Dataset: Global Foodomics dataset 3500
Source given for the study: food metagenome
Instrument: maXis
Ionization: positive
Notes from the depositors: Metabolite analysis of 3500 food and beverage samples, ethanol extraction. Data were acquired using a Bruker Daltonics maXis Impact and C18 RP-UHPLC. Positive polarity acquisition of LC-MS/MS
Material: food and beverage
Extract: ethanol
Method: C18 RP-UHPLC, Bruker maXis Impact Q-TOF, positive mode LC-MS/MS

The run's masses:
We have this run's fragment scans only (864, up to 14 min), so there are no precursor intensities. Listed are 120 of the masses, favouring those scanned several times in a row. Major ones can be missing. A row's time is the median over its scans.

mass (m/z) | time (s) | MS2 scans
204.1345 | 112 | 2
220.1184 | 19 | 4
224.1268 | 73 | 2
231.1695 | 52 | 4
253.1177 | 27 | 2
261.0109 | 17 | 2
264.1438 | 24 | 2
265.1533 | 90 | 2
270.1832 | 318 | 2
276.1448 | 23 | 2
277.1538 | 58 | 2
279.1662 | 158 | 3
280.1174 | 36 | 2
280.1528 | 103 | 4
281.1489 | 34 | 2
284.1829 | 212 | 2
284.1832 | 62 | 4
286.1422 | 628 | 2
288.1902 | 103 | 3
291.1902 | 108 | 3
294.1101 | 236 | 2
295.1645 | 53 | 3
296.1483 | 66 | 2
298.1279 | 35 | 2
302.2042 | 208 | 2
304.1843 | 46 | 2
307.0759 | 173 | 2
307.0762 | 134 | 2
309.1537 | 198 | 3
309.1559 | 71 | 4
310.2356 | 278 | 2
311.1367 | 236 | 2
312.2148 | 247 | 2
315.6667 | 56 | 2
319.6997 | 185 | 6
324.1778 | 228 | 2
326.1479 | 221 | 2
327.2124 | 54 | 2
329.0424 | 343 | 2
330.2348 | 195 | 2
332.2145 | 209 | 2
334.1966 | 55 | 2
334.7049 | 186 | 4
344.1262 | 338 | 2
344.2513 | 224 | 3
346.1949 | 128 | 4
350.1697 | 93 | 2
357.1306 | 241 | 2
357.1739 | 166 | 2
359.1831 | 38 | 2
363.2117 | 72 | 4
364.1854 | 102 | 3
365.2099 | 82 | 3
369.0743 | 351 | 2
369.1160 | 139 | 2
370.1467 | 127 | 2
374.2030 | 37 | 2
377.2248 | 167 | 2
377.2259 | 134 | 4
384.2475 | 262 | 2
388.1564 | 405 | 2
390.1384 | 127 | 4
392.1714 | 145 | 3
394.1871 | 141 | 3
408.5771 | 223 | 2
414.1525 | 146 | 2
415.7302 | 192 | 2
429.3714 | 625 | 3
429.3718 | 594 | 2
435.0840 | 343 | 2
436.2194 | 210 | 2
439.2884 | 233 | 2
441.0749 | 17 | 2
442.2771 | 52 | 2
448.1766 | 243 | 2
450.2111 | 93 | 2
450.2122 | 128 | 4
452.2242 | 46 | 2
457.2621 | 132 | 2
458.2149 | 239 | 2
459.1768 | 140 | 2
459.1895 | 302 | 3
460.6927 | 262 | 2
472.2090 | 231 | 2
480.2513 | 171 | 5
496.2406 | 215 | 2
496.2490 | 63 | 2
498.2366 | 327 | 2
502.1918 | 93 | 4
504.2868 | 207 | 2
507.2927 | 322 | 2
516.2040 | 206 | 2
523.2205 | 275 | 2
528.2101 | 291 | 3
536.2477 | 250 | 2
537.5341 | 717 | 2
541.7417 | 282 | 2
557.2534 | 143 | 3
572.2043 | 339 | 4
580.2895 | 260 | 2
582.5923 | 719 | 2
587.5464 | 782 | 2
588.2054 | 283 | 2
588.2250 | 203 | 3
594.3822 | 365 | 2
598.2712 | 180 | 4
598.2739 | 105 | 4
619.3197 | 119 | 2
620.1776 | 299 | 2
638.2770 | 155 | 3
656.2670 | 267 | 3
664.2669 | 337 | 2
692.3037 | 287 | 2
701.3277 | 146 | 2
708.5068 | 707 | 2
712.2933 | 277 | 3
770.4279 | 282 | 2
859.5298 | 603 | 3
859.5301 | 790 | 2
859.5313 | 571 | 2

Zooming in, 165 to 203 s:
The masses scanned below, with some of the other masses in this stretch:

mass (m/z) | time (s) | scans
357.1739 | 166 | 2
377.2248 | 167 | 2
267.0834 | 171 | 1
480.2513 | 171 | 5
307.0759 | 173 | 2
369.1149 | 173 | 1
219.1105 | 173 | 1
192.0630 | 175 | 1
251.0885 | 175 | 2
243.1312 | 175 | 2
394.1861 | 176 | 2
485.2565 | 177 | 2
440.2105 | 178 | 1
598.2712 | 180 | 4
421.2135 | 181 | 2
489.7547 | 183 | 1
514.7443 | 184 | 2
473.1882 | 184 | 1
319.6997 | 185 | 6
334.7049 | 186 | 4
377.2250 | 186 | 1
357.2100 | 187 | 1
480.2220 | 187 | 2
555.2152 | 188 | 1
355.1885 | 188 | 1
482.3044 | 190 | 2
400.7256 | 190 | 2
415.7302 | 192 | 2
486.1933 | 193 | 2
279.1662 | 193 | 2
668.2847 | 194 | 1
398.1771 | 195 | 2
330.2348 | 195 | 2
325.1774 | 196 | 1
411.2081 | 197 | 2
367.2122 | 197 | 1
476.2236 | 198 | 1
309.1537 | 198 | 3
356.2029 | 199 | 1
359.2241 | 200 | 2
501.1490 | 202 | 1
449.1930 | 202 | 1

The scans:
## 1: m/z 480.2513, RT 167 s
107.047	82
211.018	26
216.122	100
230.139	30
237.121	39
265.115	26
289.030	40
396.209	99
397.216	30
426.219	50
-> Neutral losses: 3 H2O to 426.219. Formula: undetermined. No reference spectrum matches.

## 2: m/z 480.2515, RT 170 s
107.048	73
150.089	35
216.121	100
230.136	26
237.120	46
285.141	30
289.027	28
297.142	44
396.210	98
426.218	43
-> Neutral losses: 3 H2O to 426.218. Formula: undetermined. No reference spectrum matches.

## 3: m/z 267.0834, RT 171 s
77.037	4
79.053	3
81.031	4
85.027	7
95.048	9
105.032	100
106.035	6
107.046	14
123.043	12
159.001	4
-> Ion formula C13H15O6+; adduct and structure open. Class: Benzene and substituted derivatives.
Fragment ions: 123.043 C7H7O2+ | 105.032 C7H5O+ | 95.048 C6H7O+ | 85.027 C4H5O2+
Ranked candidates: vacciniin, O=C(OCC1OC(O)C(O)C(O)C1O)c1ccccc1 as [M+H-H2O]+ 42% | O=C(OC1C(CO)OC(O)C(O)C1O)c1ccccc1 as [M+H-H2O]+ 4% | O=C(OC1C(O)C2COC(O2)C1O)c1ccccc1 as [M+H]+ 3% | O=C(OC1C2OCC(O2)C(O)C1O)c1ccccc1 as [M+H]+ 3% | O=C(OC1C2COC(O2)C(O)C1O)c1ccccc1 as [M+H]+ 3% | other 45%

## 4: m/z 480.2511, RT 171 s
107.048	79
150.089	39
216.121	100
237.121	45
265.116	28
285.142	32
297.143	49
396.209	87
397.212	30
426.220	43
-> Neutral losses: 3 H2O to 426.220. Formula: undetermined. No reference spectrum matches.

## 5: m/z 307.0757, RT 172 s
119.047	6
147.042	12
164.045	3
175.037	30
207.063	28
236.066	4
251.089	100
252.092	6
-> Ranked ion formulas (unconfirmed): C13H16NaO7+, score 0.08. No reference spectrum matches.

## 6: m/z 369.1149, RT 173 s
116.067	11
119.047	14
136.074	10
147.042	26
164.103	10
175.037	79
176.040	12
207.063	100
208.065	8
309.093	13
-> Ion C17H21O9+, likely [M+H]+ of C17H20O9; structure open. Class: Cinnamic acids and derivatives. A better scan would help confirm this.
Fragment ions: 309.093 C15H17O7+ | 207.063 C11H11O4+ | 175.037 C10H7O3+ | 147.042 C9H7O2+ | 119.047 C8H7O+

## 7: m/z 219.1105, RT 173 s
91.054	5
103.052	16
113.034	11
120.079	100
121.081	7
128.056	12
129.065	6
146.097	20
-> Ion C12H15N2O2+, likely [M+H]+ of C12H14N2O2; structure open. Class: Carboxylic acids and derivatives.
Fragment ions: 146.097 C10H12N+ | 129.065 C5H9N2O2+ | 120.079 C8H10N+ | 113.034 C4H5N2O2+ | 103.052 C8H7+ | 91.054 C7H7+
Ranked candidates for C12H14N2O2 [M+H]+: Cyclo(L-Phe-Ala), CC1NC(=O)C(Cc2ccccc2)NC1=O 45% | other 55%

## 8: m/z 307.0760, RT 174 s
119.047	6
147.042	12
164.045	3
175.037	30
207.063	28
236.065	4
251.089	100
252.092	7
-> Ranked ion formulas (unconfirmed): C13H16NaO7+, score 0.10. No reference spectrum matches.

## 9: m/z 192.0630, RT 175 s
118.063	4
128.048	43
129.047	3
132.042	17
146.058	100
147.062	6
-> Likely (2-oxo-2,3-dihydro-1H-indol-3-yl)acetic acid, O=C(O)CC1C(O)=Nc2ccccc21 (C10H9NO3, [M+H]+). Class: Indoles and derivatives.
Fragment ions: 146.058 C9H8NO+ | 132.042 C8H6NO+ (*C1C(O)=Nc2ccccc21) | 128.048 C9H6N+
Ranked candidates for C10H9NO3 [M+H]+: (2-oxo-2,3-dihydro-1H-indol-3-yl)acetic acid, O=C(O)CC1C(O)=Nc2ccccc21 88% | other 12%

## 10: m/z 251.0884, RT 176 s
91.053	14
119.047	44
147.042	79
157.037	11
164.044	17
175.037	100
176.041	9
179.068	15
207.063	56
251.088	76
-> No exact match. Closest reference: Sinapic acid, COc1cc(C=CC(=O)O)cc(OC)c1O ([M+H]+ 225.0757), shifted by +26.0157 (+C2H2). 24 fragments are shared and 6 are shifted. That gives C13H14O5 ([M+H]+). Suggests C2H2 more (two carbons and a double bond). Treat the relationship as a lead only.
Fragment ions: 251.088 C13H15O5+ (precursor) | 207.063 C11H11O4+ | 179.068 C10H11O3+ | 175.037 C10H7O3+ | 147.042 C9H7O2+ | 119.047 C8H7O+

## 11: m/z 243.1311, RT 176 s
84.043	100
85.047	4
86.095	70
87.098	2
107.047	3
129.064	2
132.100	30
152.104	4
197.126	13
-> Ion formula C11H19N2O4+; adduct and structure open. Class: Carboxylic acids and derivatives.
Fragment ions: 197.126 C10H17N2O2+ | 86.095 C5H12N+ | 84.043 C4H6NO+

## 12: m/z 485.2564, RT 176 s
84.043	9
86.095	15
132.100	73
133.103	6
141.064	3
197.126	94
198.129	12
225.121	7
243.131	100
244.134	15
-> Ion formula probably C22H37N4O8+. Class: Carboxylic acids and derivatives.
Fragment ions: 243.131 C11H19N2O4+ | 225.121 C11H17N2O3+ | 197.126 C10H17N2O2+ | 86.095 C5H12N+ | 84.043 C4H6NO+

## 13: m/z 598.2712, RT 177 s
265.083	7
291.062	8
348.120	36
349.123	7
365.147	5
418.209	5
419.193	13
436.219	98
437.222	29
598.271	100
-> Tentatively O=C1C=Cc2ccc(OC3OC(CO)C(O)C(O)C3O)c(c2)Oc2ccc(cc2)C=CC(=O)NCCCNCCCCN1 or a related isomer (C31H39N3O9, [M+H]+). Class: Organooxygen compounds.
Fragment ions: 598.271 C31H40N3O9+ (precursor) | 436.219 C25H30N3O4+ | 419.193 C25H27N2O4+ | 418.209 C25H28N3O3+ | 365.147 C21H21N2O4+ | 348.120 C21H18NO4+ | 265.083 C17H13O3+
Ranked candidates for C31H39N3O9 [M+H]+: O=C1C=Cc2ccc(OC3OC(CO)C(O)C(O)C3O)c(c2)Oc2ccc(cc2)C=CC(=O)NCCCNCCCCN1 27% | O=C1C=Cc2ccc(cc2)Oc2cc(ccc2OC2OC(CO)C(O)C(O)C2O)C=CC(=O)NCCCNCCCCN1 (in silico) 6% | other 67%

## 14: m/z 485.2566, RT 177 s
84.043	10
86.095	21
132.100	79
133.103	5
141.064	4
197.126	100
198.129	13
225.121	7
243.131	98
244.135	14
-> Ion formula probably C22H37N4O8+. Class: Carboxylic acids and derivatives.
Fragment ions: 243.131 C11H19N2O4+ | 225.121 C11H17N2O3+ | 197.126 C10H17N2O2+ | 86.095 C5H12N+ | 84.043 C4H6NO+

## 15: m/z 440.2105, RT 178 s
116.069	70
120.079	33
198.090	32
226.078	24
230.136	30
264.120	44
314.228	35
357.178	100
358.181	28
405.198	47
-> By mass alone: 116.069 C5H10NO2+. Formula: undetermined. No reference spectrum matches.

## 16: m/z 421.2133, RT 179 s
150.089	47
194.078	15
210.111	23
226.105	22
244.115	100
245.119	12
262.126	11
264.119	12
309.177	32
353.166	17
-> Ion C18H33N2O9+, likely [M+H]+ of C18H32N2O9; structure open.
Fragment ions: 353.166 C17H25N2O6+ | 309.177 C16H25N2O4+ | 262.126 C11H20NO6+ | 244.115 C11H18NO5+ | 226.105 C11H16NO4+ | 210.111 C11H16NO3+ | 194.078 C10H12NO3+ | 150.089 C9H12NO+

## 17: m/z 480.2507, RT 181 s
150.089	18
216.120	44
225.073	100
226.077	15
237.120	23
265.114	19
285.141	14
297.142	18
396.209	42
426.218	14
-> Neutral losses: 3 H2O to 426.218. Formula: undetermined. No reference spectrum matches.

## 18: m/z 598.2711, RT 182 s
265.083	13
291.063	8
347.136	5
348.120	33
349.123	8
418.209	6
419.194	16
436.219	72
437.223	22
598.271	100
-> Tentatively O=C1C=Cc2ccc(OC3OC(CO)C(O)C(O)C3O)c(c2)Oc2ccc(cc2)C=CC(=O)NCCCNCCCCN1 or a related isomer (C31H39N3O9, [M+H]+). Class: Organooxygen compounds.
Fragment ions: 598.271 C31H40N3O9+ (precursor) | 436.219 C25H30N3O4+ | 419.194 C25H27N2O4+ | 418.209 C25H28N3O3+ | 348.120 C21H18NO4+ | 347.136 C21H19N2O3+ | 291.063 C18H11O4+ | 265.083 C17H13O3+
Ranked candidates for C31H39N3O9 [M+H]+: O=C1C=Cc2ccc(OC3OC(CO)C(O)C(O)C3O)c(c2)Oc2ccc(cc2)C=CC(=O)NCCCNCCCCN1 28% | O=C1C=Cc2ccc(cc2)Oc2cc(ccc2OC2OC(CO)C(O)C(O)C2O)C=CC(=O)NCCCNCCCCN1 (in silico) 6% | other 66%

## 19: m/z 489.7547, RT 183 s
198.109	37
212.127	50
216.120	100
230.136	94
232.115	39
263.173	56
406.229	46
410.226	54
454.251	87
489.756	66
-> Formula: undetermined. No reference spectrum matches.

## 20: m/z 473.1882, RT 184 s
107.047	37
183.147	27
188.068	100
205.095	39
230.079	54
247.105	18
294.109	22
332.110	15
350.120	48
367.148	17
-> Ion C24H29N2O8+, likely [M+H]+ of C24H28N2O8; structure open.
Fragment ions: 367.148 C17H23N2O7+ | 350.120 C17H20NO7+ | 332.110 C17H18NO6+ | 294.109 C18H16NO3+ | 247.105 C13H15N2O3+ | 230.079 C13H12NO3+ | 205.095 C11H13N2O2+ | 188.068 C11H10NO2+ | 183.147 C10H19N2O+ | 107.047 C7H7O+

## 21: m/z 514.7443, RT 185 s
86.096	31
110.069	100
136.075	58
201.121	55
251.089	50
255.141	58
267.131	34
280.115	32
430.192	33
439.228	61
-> By mass alone: 86.096 C5H12N+. Commonly read as 86.096 (leucine or isoleucine immonium), though other structures fit. Formula: undetermined. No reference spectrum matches.

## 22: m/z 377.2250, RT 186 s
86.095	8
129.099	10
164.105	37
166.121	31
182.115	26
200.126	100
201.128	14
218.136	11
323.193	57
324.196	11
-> Ion C17H33N2O7+, likely [M+H]+ of C17H32N2O7; structure open.
Fragment ions: 323.193 C17H27N2O4+ | 218.136 C10H20NO4+ | 200.126 C10H18NO3+ | 182.115 C10H16NO2+ | 166.121 C10H16NO+ | 164.105 C10H14NO+ | 86.095 C5H12N+

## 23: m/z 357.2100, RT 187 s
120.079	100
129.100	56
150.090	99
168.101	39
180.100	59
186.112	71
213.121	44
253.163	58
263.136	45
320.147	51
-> Ion formula probably C16H29N4O5+. The call may need more than this one scan.
Fragment ions: 263.136 C14H19N2O3+ | 253.163 C12H21N4O2+ | 213.121 C10H17N2O3+ | 186.112 C9H16NO3+ | 180.100 C10H14NO2+ | 168.101 C9H14NO2+ | 150.090 C9H12NO+ | 129.100 C6H13N2O+ | 120.079 C8H10N+
Ranked candidates for C16H28N4O5 [M+H]+: Gln-Pro-Ile, CCC(C)C(NC(=O)C1CCCN1C(=O)C(N)CCC(N)=O)C(=O)O 11% | other 89%

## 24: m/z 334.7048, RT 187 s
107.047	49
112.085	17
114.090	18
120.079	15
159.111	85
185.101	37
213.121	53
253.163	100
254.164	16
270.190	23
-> Formula: undetermined. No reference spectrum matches.

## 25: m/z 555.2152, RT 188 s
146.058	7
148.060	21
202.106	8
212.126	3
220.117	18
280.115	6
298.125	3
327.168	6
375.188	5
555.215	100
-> Ranked ion formulas (unconfirmed): C25H35N2O12+, score 0.09. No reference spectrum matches.

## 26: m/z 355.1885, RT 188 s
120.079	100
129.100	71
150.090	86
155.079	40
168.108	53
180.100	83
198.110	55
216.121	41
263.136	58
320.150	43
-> Neutral losses: H2O + NH3 to 320.150. Formula: undetermined. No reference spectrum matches.

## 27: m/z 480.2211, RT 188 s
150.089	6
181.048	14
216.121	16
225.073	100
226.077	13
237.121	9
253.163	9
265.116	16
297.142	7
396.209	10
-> Ranked ion formulas (unconfirmed): C24H34NO9+, score 0.49. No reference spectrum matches.

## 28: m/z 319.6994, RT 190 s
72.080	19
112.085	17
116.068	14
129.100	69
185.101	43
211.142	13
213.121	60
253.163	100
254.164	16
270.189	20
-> By mass alone: 72.080 C4H10N+. Formula: undetermined. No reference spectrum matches.

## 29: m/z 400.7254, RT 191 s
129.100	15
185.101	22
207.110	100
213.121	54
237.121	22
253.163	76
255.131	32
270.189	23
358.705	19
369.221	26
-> Formula: undetermined. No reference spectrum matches.

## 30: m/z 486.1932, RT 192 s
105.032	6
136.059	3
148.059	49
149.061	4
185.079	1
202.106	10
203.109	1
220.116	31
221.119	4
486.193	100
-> Ion formula probably C23H28N5O7+.
Fragment ions: 486.193 C23H28N5O7+ (precursor) | 148.059 C5H10NO4+ | 136.059 C4H10NO4+

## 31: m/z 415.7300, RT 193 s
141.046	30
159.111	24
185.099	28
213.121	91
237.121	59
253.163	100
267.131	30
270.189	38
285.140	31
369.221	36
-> Formula: undetermined. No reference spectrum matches.

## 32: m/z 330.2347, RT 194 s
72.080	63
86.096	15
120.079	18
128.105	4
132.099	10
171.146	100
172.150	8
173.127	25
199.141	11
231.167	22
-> Ion formula C16H32N3O4+; adduct and structure open.
Fragment ions: 231.167 C11H23N2O3+ | 173.127 C8H17N2O2+ | 120.079 C8H10N+ | 86.096 C5H12N+ | 72.080 C4H10N+

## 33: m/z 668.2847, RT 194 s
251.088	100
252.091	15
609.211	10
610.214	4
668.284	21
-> Ion formula probably C32H46NO14+.
Fragment ions: 668.284 C32H46NO14+ (precursor) | 609.211 C29H37O14+ | 251.088 C13H15O5+
Ranked candidates for C32H42O14 [M+NH4]+: COc1cc(C=CC(=O)OCCOCCOCCOCCOCCOC(=O)C=Cc2cc(OC)c(O)c(OC)c2)cc(OC)c1O (in silico) 20% | other 80%

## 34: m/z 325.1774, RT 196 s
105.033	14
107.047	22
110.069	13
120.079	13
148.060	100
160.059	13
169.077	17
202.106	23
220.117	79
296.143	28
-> Ranked ion formulas (unconfirmed): C13H29N2O5S+, score 0.11. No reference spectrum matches.

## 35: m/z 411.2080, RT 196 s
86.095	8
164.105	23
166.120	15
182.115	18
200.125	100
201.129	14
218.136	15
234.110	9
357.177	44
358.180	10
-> Neutral losses: 3 H2O to 357.177. By mass alone: 86.095 C5H12N+. Formula: undetermined. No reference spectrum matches.

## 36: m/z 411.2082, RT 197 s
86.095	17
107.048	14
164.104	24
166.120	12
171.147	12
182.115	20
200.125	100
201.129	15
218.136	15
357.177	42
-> Neutral losses: 3 H2O to 357.177. By mass alone: 86.095 C5H12N+. Commonly read as 86.095 (leucine or isoleucine immonium), though other structures fit. Formula: undetermined. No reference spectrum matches.

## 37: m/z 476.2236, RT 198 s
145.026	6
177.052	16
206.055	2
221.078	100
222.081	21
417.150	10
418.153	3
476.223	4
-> Ion formula probably C25H34NO8+.
Fragment ions: 476.223 C25H34NO8+ (precursor) | 417.150 C22H25O8+ | 221.078 C12H13O4+ | 177.052 C10H9O3+

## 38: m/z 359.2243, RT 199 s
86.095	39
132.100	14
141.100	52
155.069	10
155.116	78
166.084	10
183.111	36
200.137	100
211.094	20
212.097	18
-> Ion formula probably C16H31N4O5+. A better scan would help confirm this.
Fragment ions: 211.094 C11H15O4+ | 200.137 C9H18N3O2+ | 183.111 C9H15N2O2+ | 155.116 C8H15N2O+ | 155.069 C8H11O3+ | 141.100 C7H13N2O+ | 86.095 C5H12N+

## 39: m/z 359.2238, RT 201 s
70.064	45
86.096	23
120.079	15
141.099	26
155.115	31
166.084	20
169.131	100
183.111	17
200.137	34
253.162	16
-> By mass alone: 86.096 C5H12N+, 70.064 C4H8N+. Commonly read as 86.096 (leucine or isoleucine immonium), 70.064 (proline immonium), though other structures fit. Formula: undetermined. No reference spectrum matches.

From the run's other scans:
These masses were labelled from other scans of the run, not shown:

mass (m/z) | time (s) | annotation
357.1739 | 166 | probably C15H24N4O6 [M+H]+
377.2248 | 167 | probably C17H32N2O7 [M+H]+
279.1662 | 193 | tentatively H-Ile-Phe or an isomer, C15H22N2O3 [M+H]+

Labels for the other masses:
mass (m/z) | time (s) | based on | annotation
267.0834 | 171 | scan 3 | C13H15O6+
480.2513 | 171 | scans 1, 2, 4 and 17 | no label
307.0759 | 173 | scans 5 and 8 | no label
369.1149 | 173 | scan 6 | probably C17H20O9 [M+H]+
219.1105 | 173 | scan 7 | probably C12H14N2O2 [M+H]+
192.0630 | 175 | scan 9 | likely (2-oxo-2,3-dihydro-1H-indol-3-yl)acetic acid, C10H9NO3 [M+H]+
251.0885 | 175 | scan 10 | probably C13H14O5 [M+H]+
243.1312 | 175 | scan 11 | C11H19N2O4+
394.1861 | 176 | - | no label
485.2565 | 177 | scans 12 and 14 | tentatively C22H37N4O8+
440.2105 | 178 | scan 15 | no label
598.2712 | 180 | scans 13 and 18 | tentatively O=C1C=Cc2ccc(OC3OC(CO)C(O)C(O)C3O)c(c2)Oc2ccc(cc2)C=CC(=O)NCCCNCCCCN1 or an isomer, C31H39N3O9 [M+H]+
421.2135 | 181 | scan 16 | probably C18H32N2O9 [M+H]+
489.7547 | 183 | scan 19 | no label
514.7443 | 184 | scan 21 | no label
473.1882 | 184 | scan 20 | probably C24H28N2O8 [M+H]+
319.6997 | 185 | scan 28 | no label
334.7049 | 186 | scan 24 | no label
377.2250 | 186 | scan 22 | probably C17H32N2O7 [M+H]+
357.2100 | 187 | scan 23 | tentatively C16H29N4O5+
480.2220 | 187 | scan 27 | no label
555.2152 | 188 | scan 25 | no label
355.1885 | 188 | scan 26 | no label
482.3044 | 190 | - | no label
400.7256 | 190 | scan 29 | no label
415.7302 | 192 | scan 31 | no label
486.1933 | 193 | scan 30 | tentatively C23H28N5O7+
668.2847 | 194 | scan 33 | tentatively C32H46NO14+
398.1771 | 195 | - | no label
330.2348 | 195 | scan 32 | C16H32N3O4+
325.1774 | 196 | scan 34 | no label
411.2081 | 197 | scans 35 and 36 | no label
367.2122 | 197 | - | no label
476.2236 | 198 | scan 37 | tentatively C25H34NO8+
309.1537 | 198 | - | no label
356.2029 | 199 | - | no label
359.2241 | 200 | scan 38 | tentatively C16H31N4O5+
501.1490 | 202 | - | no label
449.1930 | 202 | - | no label